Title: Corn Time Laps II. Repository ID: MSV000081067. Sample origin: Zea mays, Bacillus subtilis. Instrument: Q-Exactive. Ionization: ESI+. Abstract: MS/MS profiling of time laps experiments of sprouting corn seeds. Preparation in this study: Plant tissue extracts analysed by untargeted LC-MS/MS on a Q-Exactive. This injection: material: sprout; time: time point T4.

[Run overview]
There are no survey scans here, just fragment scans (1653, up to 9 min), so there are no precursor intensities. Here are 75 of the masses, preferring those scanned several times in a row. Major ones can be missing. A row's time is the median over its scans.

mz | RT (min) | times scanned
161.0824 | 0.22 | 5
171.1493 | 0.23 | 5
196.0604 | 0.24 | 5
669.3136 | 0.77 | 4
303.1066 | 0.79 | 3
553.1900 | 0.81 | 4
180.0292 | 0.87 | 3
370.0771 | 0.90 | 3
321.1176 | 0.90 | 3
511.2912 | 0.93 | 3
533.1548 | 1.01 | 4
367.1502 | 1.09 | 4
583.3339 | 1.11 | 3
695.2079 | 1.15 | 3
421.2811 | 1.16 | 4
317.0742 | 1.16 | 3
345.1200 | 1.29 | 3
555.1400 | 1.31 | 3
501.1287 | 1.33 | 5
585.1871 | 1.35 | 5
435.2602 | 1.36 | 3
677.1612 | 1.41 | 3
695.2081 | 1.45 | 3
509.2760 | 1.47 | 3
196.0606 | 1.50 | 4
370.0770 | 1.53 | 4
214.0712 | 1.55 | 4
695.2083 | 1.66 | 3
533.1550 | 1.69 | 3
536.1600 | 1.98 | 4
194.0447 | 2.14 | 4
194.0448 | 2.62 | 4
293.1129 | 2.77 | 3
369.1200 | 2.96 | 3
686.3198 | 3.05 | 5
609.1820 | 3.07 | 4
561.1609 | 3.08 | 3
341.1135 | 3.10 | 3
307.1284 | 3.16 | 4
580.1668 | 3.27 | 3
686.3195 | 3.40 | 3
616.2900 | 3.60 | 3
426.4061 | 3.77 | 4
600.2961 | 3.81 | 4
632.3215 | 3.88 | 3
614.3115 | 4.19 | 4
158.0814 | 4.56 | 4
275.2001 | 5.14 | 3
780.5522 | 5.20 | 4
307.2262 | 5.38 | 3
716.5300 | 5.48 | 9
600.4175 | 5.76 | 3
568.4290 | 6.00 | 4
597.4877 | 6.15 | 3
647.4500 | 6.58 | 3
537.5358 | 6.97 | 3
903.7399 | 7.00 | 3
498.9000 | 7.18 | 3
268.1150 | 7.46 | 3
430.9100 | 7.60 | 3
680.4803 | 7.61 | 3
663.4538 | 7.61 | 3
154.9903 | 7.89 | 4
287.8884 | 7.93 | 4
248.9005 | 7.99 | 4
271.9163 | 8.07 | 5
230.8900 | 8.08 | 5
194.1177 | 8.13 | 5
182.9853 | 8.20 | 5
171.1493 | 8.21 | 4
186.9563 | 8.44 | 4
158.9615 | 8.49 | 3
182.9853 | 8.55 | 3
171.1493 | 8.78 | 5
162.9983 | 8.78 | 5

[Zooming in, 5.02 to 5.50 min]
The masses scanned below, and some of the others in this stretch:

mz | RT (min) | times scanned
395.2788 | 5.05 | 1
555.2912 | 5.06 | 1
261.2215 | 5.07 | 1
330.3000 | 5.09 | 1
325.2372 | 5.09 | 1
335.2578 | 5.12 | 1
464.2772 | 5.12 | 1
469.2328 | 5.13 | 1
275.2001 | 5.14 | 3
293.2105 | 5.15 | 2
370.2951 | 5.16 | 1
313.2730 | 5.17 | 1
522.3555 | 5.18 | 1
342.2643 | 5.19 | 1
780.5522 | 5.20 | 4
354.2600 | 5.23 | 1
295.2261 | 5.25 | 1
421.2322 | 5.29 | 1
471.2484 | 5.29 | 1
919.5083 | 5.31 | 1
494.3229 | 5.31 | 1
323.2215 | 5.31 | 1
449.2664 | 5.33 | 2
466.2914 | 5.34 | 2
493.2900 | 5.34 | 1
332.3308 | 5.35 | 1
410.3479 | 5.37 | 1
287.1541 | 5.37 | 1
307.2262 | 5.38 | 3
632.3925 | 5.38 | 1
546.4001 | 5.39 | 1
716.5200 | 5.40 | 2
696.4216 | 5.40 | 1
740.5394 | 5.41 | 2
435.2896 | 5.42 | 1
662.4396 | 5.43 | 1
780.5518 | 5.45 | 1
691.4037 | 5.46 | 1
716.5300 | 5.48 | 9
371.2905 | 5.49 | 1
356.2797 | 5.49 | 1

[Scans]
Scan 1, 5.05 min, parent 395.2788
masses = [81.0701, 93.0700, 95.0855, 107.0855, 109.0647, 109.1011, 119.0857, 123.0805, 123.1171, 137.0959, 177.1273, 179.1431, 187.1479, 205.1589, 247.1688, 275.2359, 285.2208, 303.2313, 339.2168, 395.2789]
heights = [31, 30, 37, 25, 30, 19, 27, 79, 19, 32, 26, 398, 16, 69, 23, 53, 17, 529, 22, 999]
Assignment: Ion formula C23H39O5+; adduct and structure open. Estimated probability 0.94.
Peaks: 81.0701 C6H9+ | 93.0700 C7H9+ | 95.0855 C7H11+ | 107.0855 C8H11+ | 109.0647 C7H9O+ | 119.0857 C9H11+ | 123.0805 C8H11O+ | 137.0959 C9H13O+ | 177.1273 C12H17O+ | 179.1431 C12H19O+ | 205.1589 C14H21O+ | 247.1688 C16H23O2+ | 303.2313 C20H31O2+ (C3H8O3 lost) | 339.2168 C19H31O5+ (C4H8 lost) | 395.2789 precursor

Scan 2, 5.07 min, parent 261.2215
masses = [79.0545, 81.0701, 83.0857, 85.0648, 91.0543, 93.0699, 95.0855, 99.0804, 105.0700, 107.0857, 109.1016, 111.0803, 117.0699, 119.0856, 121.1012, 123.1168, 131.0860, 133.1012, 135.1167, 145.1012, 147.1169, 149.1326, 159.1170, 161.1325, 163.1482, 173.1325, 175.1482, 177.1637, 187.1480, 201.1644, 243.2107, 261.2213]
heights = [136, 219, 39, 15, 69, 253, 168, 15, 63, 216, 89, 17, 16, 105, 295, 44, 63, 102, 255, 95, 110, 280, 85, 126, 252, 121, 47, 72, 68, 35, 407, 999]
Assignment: Ion formula C18H29O+; adduct and structure open. Estimated probability 1.00. Likely class: Fatty Acyls.
Peaks: 79.0545 C6H7+ | 81.0701 C6H9+ | 83.0857 C6H11+ | 91.0543 C7H7+ | 93.0699 C7H9+ | 95.0855 C7H11+ | 105.0700 C8H9+ | 107.0857 C8H11+ | 109.1016 C8H13+ | 111.0803 C7H11O+ | 119.0856 C9H11+ | 121.1012 C9H13+ | 123.1168 C9H15+ | 131.0860 C10H11+ | 133.1012 C10H13+ | 135.1167 C10H15+ | 145.1012 C11H13+ | 147.1169 C11H15+ | 149.1326 C11H17+ | 159.1170 C12H15+ | 161.1325 C12H17+ | 163.1482 C12H19+ (C6H10O lost) | 173.1325 C13H17+ (C5H12O lost) | 175.1482 C13H19+ (C5H10O lost) | 177.1637 C13H21+ (C5H8O lost) | 187.1480 C14H19+ (C4H10O lost) | 201.1644 C15H21+ (C3H8O lost) | 243.2107 C18H27+ (H2O lost) | 261.2213 precursor

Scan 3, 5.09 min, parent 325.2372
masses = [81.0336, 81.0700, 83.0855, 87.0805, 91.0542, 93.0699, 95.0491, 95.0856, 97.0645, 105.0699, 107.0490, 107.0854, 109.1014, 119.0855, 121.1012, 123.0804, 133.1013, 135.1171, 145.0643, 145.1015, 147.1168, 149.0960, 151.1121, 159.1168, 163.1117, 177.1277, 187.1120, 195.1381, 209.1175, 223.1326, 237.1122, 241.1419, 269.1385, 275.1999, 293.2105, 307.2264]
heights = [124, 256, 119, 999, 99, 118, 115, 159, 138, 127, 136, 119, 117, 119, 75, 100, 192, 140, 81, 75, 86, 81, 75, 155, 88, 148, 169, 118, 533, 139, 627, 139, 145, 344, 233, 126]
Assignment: Ion formula C19H33O4+; adduct and structure open. Estimated probability 0.99.
Peaks: 81.0336 C5H5O+ | 81.0700 C6H9+ | 83.0855 C6H11+ | 87.0805 C5H11O+ | 91.0542 C7H7+ | 93.0699 C7H9+ | 95.0491 C6H7O+ | 95.0856 C7H11+ | 97.0645 C6H9O+ | 105.0699 C8H9+ | 107.0490 C7H7O+ | 107.0854 C8H11+ | 109.1014 C8H13+ | 119.0855 C9H11+ | 121.1012 C9H13+ | 123.0804 C8H11O+ | 133.1013 C10H13+ | 135.1171 C10H15+ | 145.0643 C10H9O+ | 145.1015 C11H13+ | 147.1168 C11H15+ | 149.0960 C10H13O+ | 151.1121 C10H15O+ | 159.1168 C12H15+ | 163.1117 C11H15O+ | 177.1277 C12H17O+ | 195.1381 C12H19O2+ | 209.1175 C12H17O3+ | 223.1326 C13H19O3+ | 275.1999 C18H27O2+ | 293.2105 C18H29O3+ (CH4O lost) | 307.2264 C19H31O3+ (H2O lost)

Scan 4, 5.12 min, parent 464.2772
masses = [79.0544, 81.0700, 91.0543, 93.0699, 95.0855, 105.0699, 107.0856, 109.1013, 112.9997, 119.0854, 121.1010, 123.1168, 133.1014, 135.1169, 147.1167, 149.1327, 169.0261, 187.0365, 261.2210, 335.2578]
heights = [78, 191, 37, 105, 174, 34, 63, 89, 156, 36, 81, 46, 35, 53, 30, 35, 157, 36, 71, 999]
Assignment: C22H43NO7P+; most likely C22H39O7P as [M+NH4]+. No structure assigned. Estimated probability 0.98. Likely class: Glycerophospholipids.
Structure candidates for C22H39O7P [M+NH4]+, most likely first: CCC=CCC=CCC=CCCCCCCCC(=O)OCC(O)COP(=O)(O)OC (in silico), p=16% | CCC=CCC=CCC=CCCCCCCCC(=O)OC(CO)COP(=O)(O)OC (in silico), p=3% | something else, p=81%
Peaks: 79.0544 C6H7+ | 81.0700 C6H9+ | 93.0699 C7H9+ | 95.0855 C7H11+ | 107.0856 C8H11+ | 109.1013 C8H13+ | 112.9997 CH6O4P+ | 121.1010 C9H13+ | 123.1168 C9H15+ | 135.1169 C10H15+ | 169.0261 C4H10O5P+ | 261.2210 C18H29O+ | 335.2578 C21H35O3+

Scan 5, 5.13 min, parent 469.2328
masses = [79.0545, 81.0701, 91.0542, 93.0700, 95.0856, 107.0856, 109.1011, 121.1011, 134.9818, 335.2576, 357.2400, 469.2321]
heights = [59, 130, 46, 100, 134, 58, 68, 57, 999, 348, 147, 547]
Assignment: Appears at about the same time as scan 4, and the two masses fit one molecule, C22H39O7P, as [M+NH4]+ there and [M+Na]+ here. So this ion is probably C22H39NaO7P+.
Peaks: 79.0545 C6H7+ | 81.0701 C6H9+ | 91.0542 C7H7+ | 93.0700 C7H9+ | 95.0856 C7H11+ | 107.0856 C8H11+ | 109.1011 C8H13+ | 121.1011 C9H13+ | 134.9818 CH5NaO4P+ | 335.2576 C21H35O3+ | 469.2321 precursor

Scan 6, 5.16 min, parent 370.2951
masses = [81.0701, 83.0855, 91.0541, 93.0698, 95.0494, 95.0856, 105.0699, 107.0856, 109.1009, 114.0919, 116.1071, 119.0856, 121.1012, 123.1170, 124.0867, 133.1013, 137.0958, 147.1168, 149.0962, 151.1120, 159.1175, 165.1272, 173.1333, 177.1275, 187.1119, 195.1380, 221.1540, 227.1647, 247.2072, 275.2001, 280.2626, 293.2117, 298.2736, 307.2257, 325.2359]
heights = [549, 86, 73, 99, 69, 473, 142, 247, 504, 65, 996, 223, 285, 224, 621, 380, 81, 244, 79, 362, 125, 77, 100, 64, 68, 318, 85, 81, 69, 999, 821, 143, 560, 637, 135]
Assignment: Ion formula C21H40NO4+; adduct and structure open. Estimated probability 0.97.
Peaks: 81.0701 C6H9+ | 83.0855 C6H11+ | 91.0541 C7H7+ | 93.0698 C7H9+ | 95.0494 C6H7O+ | 95.0856 C7H11+ | 105.0699 C8H9+ | 107.0856 C8H11+ | 109.1009 C8H13+ | 119.0856 C9H11+ | 121.1012 C9H13+ | 123.1170 C9H15+ | 133.1013 C10H13+ | 137.0958 C9H13O+ | 147.1168 C11H15+ | 149.0962 C10H13O+ | 151.1120 C10H15O+ | 159.1175 C12H15+ | 165.1272 C11H17O+ | 173.1333 C13H17+ | 177.1275 C12H17O+ | 187.1119 C13H15O+ | 195.1380 C12H19O2+ | 227.1647 C13H23O3+ | 275.2001 C18H27O2+ | 280.2626 C18H34NO+ (C3H6O3 lost) | 293.2117 C18H29O3+ | 298.2736 C18H36NO2+ (C3H4O2 lost) | 307.2257 C19H31O3+

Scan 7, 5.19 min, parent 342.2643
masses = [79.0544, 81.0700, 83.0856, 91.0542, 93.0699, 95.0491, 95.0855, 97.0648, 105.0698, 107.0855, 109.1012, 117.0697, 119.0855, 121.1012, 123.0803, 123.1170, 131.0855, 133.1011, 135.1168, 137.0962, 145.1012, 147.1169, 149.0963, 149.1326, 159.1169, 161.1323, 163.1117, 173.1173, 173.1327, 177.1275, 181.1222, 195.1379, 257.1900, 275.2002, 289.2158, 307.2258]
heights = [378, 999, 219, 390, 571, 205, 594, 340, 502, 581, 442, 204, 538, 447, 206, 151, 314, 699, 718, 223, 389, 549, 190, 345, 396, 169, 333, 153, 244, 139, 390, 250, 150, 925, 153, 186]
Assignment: C19H36NO4+; most likely C19H32O4 as [M+NH4]+. No structure assigned. Estimated probability 0.99.
Peaks: 79.0544 C6H7+ | 81.0700 C6H9+ | 83.0856 C6H11+ | 91.0542 C7H7+ | 93.0699 C7H9+ | 95.0491 C6H7O+ | 95.0855 C7H11+ | 97.0648 C6H9O+ | 105.0698 C8H9+ | 107.0855 C8H11+ | 109.1012 C8H13+ | 117.0697 C9H9+ | 119.0855 C9H11+ | 121.1012 C9H13+ | 123.0803 C8H11O+ | 123.1170 C9H15+ | 131.0855 C10H11+ | 133.1011 C10H13+ | 135.1168 C10H15+ | 137.0962 C9H13O+ | 145.1012 C11H13+ | 147.1169 C11H15+ | 149.0963 C10H13O+ | 149.1326 C11H17+ | 159.1169 C12H15+ | 161.1323 C12H17+ | 163.1117 C11H15O+ | 173.1173 C9H17O3+ | 173.1327 C13H17+ | 177.1275 C12H17O+ | 181.1222 C11H17O2+ | 195.1379 C12H19O2+ | 257.1900 C18H25O+ | 275.2002 C18H27O2+ | 289.2158 C19H29O2+ (2 H2O + NH3 lost) | 307.2258 C19H31O3+ (H2O + NH3 lost)

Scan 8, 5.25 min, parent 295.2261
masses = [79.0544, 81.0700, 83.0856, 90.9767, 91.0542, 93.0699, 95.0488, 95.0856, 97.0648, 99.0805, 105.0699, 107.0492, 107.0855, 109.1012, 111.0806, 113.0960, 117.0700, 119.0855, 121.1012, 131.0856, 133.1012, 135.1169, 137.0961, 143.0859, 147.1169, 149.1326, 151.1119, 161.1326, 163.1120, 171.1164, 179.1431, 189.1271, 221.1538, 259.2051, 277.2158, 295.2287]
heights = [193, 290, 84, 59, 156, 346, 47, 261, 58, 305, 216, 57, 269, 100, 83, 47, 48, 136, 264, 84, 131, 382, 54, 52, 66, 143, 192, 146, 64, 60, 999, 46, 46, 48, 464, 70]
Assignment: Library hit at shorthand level: FA 18:3;O | C18H30O3 | [M+H]+. Class: fatty acid.
Peaks: 79.0544 C6H7+ | 81.0700 C6H9+ | 83.0856 C6H11+ | 91.0542 C7H7+ | 93.0699 C7H9+ | 95.0856 C7H11+ | 97.0648 C6H9O+ | 99.0805 C6H11O+ | 105.0699 C8H9+ | 107.0855 C8H11+ | 109.1012 C8H13+ | 111.0806 C7H11O+ | 119.0855 C9H11+ | 121.1012 C9H13+ | 131.0856 C10H11+ | 133.1012 C10H13+ | 135.1169 C10H15+ | 137.0961 C9H13O+ | 147.1169 C11H15+ | 149.1326 C11H17+ | 151.1119 C10H15O+ | 161.1326 C12H17+ | 163.1120 C11H15O+ | 179.1431 C12H19O+ | 221.1538 C14H21O2+ (C4H10O lost) | 259.2051 C18H27O+ (2 H2O lost) | 277.2158 C18H29O2+ (H2O lost) | 295.2287 precursor

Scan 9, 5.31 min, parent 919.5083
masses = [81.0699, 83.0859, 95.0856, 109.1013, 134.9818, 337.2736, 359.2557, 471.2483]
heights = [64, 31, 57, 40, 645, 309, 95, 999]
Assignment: Ion formula C44H82NaO14P2+; adduct and structure open. Estimated probability 0.91.
Peaks: 81.0699 C6H9+ | 95.0856 C7H11+ | 134.9818 CH5NaO4P+ | 337.2736 C21H37O3+ | 359.2557 C21H36NaO3+ | 471.2483 C22H41NaO7P+

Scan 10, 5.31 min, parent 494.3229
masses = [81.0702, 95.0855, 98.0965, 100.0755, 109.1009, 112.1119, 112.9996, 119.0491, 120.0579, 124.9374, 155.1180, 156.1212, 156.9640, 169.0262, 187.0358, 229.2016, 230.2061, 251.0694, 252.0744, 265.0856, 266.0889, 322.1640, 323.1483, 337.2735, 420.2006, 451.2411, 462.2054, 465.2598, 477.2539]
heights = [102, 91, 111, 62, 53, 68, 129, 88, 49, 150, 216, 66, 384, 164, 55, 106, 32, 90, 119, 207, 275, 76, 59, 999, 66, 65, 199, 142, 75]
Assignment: Best ion formula, uncertain: C24H49NO7P+. This scan alone may not settle the call.

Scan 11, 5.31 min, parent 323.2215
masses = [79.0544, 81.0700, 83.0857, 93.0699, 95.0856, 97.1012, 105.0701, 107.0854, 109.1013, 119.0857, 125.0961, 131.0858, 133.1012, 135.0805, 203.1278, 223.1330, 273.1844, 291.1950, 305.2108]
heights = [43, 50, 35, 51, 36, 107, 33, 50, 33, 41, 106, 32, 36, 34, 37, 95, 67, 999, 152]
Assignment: Ion formula C19H31O4+; adduct and structure open. Estimated probability 1.00.
Peaks: 79.0544 C6H7+ | 81.0700 C6H9+ | 93.0699 C7H9+ | 97.1012 C7H13+ | 107.0854 C8H11+ | 119.0857 C9H11+ | 125.0961 C8H13O+ | 223.1330 C13H19O3+ | 273.1844 C18H25O2+ | 291.1950 C18H27O3+ (CH4O lost) | 305.2108 C19H29O3+ (H2O lost)

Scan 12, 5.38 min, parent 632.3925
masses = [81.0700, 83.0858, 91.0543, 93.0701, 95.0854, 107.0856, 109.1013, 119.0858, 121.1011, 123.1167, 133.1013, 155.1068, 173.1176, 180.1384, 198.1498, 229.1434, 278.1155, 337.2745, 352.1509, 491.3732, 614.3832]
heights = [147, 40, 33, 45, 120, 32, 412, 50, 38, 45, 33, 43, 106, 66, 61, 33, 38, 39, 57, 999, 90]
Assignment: Ion formula C32H59NO9P+; adduct and structure open. Estimated probability 0.96. Likely class: Glycerophospholipids.
Peaks: 81.0700 C6H9+ | 93.0701 C7H9+ | 95.0854 C7H11+ | 109.1013 C8H13+ | 119.0858 C9H11+ | 123.1167 C9H15+ | 155.1068 C9H15O2+ | 173.1176 C9H17O3+ | 180.1384 C11H18NO+ | 198.1498 C11H20NO2+ | 352.1509 C14H27NO7P+ | 491.3732 C30H51O5+ | 614.3832 C32H57NO8P+ (H2O lost)

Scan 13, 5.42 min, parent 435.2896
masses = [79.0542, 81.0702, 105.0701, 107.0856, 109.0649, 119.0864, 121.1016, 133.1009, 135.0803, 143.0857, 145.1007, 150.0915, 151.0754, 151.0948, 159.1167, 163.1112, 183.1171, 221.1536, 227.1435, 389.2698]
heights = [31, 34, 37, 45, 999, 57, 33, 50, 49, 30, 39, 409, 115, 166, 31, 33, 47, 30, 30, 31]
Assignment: Ion formula C29H39O3+; adduct and structure open. Estimated probability 0.98.
Peaks: 107.0856 C8H11+ | 109.0649 C7H9O+ | 119.0864 C9H11+ | 133.1009 C10H13+ | 135.0803 C9H11O+ | 151.0754 C9H11O2+ | 183.1171 C14H15+

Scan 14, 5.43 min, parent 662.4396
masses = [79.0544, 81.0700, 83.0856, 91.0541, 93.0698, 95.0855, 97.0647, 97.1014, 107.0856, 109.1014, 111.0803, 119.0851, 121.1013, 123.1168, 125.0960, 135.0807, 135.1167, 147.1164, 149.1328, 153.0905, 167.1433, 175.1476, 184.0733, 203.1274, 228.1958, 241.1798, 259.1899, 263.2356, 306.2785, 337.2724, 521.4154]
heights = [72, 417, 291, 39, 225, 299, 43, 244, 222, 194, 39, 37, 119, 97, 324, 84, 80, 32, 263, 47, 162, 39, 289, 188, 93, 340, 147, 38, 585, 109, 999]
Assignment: Ion formula C34H65NO9P+; adduct and structure open. Estimated probability 0.97. Likely class: Glycerophospholipids.
Peaks: 79.0544 C6H7+ | 81.0700 C6H9+ | 83.0856 C6H11+ | 93.0698 C7H9+ | 95.0855 C7H11+ | 97.0647 C6H9O+ | 97.1014 C7H13+ | 107.0856 C8H11+ | 109.1014 C8H13+ | 121.1013 C9H13+ | 123.1168 C9H15+ | 125.0960 C8H13O+ | 135.0807 C9H11O+ | 135.1167 C10H15+ | 149.1328 C11H17+ | 153.0905 C9H13O2+ | 167.1433 C11H19O+ | 184.0733 C5H15NO4P+ | 203.1274 C10H19O4+ | 228.1958 C13H26NO2+ | 241.1798 C14H25O3+ | 259.1899 C14H27O4+ | 306.2785 C20H36NO+ | 337.2724 C21H37O3+

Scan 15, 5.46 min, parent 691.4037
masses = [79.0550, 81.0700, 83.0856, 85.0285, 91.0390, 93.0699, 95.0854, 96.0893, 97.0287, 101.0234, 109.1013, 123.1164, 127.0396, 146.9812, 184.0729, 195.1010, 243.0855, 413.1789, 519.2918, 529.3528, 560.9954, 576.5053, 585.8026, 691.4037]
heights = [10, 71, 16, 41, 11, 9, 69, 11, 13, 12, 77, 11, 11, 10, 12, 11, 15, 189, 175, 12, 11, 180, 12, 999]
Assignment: Best ion formula, uncertain: C36H60NaO11+. Estimated probability 0.60.
Peaks: 79.0550 C6H7+ | 81.0700 C6H9+ | 83.0856 C6H11+ | 85.0285 C4H5O2+ | 91.0390 C3H7O3+ | 93.0699 C7H9+ | 95.0854 C7H11+ | 97.0287 C5H5O2+ | 101.0234 C4H5O3+ | 109.1013 C8H13+ | 123.1164 C9H15+ | 127.0396 C6H7O3+ | 195.1010 C11H15O3+ | 243.0855 C11H15O6+ | 413.1789 C18H30NaO9+ | 519.2918 C27H44NaO8+ | 529.3528 C32H49O6+ | 691.4037 precursor

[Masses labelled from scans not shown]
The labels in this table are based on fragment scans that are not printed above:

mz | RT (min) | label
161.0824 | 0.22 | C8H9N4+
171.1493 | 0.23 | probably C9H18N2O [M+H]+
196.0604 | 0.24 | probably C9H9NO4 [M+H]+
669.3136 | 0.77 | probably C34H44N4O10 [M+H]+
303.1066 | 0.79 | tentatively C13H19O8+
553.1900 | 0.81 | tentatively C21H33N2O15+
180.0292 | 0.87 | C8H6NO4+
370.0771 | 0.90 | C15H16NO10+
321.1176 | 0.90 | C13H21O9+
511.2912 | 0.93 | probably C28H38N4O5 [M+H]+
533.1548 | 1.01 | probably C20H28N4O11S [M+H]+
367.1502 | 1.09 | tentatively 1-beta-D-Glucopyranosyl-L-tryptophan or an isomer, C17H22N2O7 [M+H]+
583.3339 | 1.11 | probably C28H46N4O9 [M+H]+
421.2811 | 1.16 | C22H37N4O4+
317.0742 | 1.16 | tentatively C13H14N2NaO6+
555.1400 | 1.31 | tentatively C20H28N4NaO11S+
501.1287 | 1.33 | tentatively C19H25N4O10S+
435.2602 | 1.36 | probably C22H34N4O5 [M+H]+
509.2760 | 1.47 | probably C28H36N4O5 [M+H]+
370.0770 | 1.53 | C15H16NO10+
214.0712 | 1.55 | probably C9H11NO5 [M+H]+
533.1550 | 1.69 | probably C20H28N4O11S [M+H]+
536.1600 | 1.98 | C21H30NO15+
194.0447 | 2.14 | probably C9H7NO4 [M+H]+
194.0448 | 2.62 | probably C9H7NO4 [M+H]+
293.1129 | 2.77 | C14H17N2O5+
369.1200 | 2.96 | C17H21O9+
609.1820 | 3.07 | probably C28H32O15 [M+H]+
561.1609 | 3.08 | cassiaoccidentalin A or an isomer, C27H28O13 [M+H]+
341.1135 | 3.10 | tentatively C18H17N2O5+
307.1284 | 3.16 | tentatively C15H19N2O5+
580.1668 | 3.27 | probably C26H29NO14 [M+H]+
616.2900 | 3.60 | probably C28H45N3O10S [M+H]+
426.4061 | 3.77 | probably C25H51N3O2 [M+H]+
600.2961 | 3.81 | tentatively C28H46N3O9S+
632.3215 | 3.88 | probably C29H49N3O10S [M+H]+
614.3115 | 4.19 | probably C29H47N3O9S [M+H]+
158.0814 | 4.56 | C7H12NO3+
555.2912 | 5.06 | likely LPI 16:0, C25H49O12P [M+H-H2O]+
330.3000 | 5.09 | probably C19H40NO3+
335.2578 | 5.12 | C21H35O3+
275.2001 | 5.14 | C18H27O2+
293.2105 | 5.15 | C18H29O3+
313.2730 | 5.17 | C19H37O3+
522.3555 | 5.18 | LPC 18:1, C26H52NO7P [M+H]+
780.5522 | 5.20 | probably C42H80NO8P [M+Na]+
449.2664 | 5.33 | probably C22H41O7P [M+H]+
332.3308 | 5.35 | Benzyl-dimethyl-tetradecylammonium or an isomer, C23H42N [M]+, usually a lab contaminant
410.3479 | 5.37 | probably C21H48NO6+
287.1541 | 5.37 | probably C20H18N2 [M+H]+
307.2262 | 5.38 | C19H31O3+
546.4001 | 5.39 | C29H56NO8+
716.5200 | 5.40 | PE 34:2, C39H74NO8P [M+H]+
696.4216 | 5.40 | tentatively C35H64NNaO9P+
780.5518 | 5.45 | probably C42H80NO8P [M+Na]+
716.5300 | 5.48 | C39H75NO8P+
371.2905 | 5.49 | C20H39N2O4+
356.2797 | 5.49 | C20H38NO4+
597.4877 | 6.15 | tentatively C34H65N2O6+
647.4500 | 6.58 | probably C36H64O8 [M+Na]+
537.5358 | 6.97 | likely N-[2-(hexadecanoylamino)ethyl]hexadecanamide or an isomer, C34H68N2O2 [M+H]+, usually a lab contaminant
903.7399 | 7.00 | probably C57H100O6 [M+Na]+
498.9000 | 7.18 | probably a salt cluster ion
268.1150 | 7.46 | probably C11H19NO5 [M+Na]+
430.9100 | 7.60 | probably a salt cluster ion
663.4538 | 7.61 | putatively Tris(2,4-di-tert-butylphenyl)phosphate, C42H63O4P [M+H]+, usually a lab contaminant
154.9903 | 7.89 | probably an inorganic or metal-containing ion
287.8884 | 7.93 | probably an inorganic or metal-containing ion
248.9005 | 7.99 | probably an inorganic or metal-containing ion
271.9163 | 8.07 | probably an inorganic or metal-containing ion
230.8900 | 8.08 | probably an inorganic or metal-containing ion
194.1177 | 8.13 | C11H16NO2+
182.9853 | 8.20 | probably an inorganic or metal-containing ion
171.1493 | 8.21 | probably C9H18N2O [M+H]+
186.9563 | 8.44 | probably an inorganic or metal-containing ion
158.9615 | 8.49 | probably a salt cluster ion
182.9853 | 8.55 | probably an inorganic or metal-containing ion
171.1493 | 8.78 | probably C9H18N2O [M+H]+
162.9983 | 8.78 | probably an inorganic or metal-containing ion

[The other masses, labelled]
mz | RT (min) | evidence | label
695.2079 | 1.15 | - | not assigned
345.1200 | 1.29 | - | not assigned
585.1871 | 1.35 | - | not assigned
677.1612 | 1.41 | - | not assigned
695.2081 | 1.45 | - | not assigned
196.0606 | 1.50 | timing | probably [M+H-H2O]+ of the molecule that gives 214.0712 (C9H11NO5)
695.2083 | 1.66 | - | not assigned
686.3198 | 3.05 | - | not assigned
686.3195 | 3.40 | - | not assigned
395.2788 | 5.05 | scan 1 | C23H39O5+
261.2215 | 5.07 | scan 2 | C18H29O+
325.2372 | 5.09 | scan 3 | C19H33O4+
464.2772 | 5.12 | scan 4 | probably C22H39O7P [M+NH4]+
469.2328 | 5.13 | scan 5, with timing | probably [M+Na]+ of the molecule that gives 464.2772 (C22H39O7P)
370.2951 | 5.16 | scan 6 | C21H40NO4+
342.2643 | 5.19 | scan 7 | probably C19H32O4 [M+NH4]+
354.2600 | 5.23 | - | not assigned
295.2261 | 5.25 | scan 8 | putatively FA 18:3;O, C18H30O3 [M+H]+
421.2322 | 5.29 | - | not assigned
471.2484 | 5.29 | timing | probably [M+Na]+ of the molecule that gives 449.2664 (C22H41O7P)
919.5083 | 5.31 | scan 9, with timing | probably [2M+Na]+ of the molecule that gives 449.2664 (C22H41O7P)
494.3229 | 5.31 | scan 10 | tentatively C24H49NO7P+
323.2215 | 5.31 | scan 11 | C19H31O4+
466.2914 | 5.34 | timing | probably [M+NH4]+ of the molecule that gives 449.2664 (C22H41O7P)
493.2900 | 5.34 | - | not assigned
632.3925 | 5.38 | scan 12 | C32H59NO9P+
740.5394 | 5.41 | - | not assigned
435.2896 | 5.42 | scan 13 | C29H39O3+
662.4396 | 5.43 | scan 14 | C34H65NO9P+
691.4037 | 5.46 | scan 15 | tentatively C36H60NaO11+
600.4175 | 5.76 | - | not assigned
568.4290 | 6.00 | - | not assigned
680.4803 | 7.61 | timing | probably [M+NH4]+ of the molecule that gives 663.4538 (putatively Tris(2,4-di-tert-butylphenyl)phosphate), usually a lab contaminant

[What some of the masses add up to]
- At 1.55 min, 2 masses probably come from one molecule, C9H11NO5: 214.0712 [M+H]+ and 196.0606 [M+H-H2O]+.
- At 5.12 min, 2 masses probably come from one molecule, C22H39O7P: 464.2772 [M+NH4]+ and 469.2328 [M+Na]+.
- At 5.33 min, 4 masses probably come from one molecule, C22H41O7P: 449.2664 [M+H]+, 471.2484 [M+Na]+, 466.2914 [M+NH4]+ and 919.5083 [2M+Na]+.
- At 7.61 min, 2 masses probably come from one molecule, putatively Tris(2,4-di-tert-butylphenyl)phosphate (C42H63O4P), usually a lab contaminant: 663.4538 [M+H]+ and 680.4803 [M+NH4]+.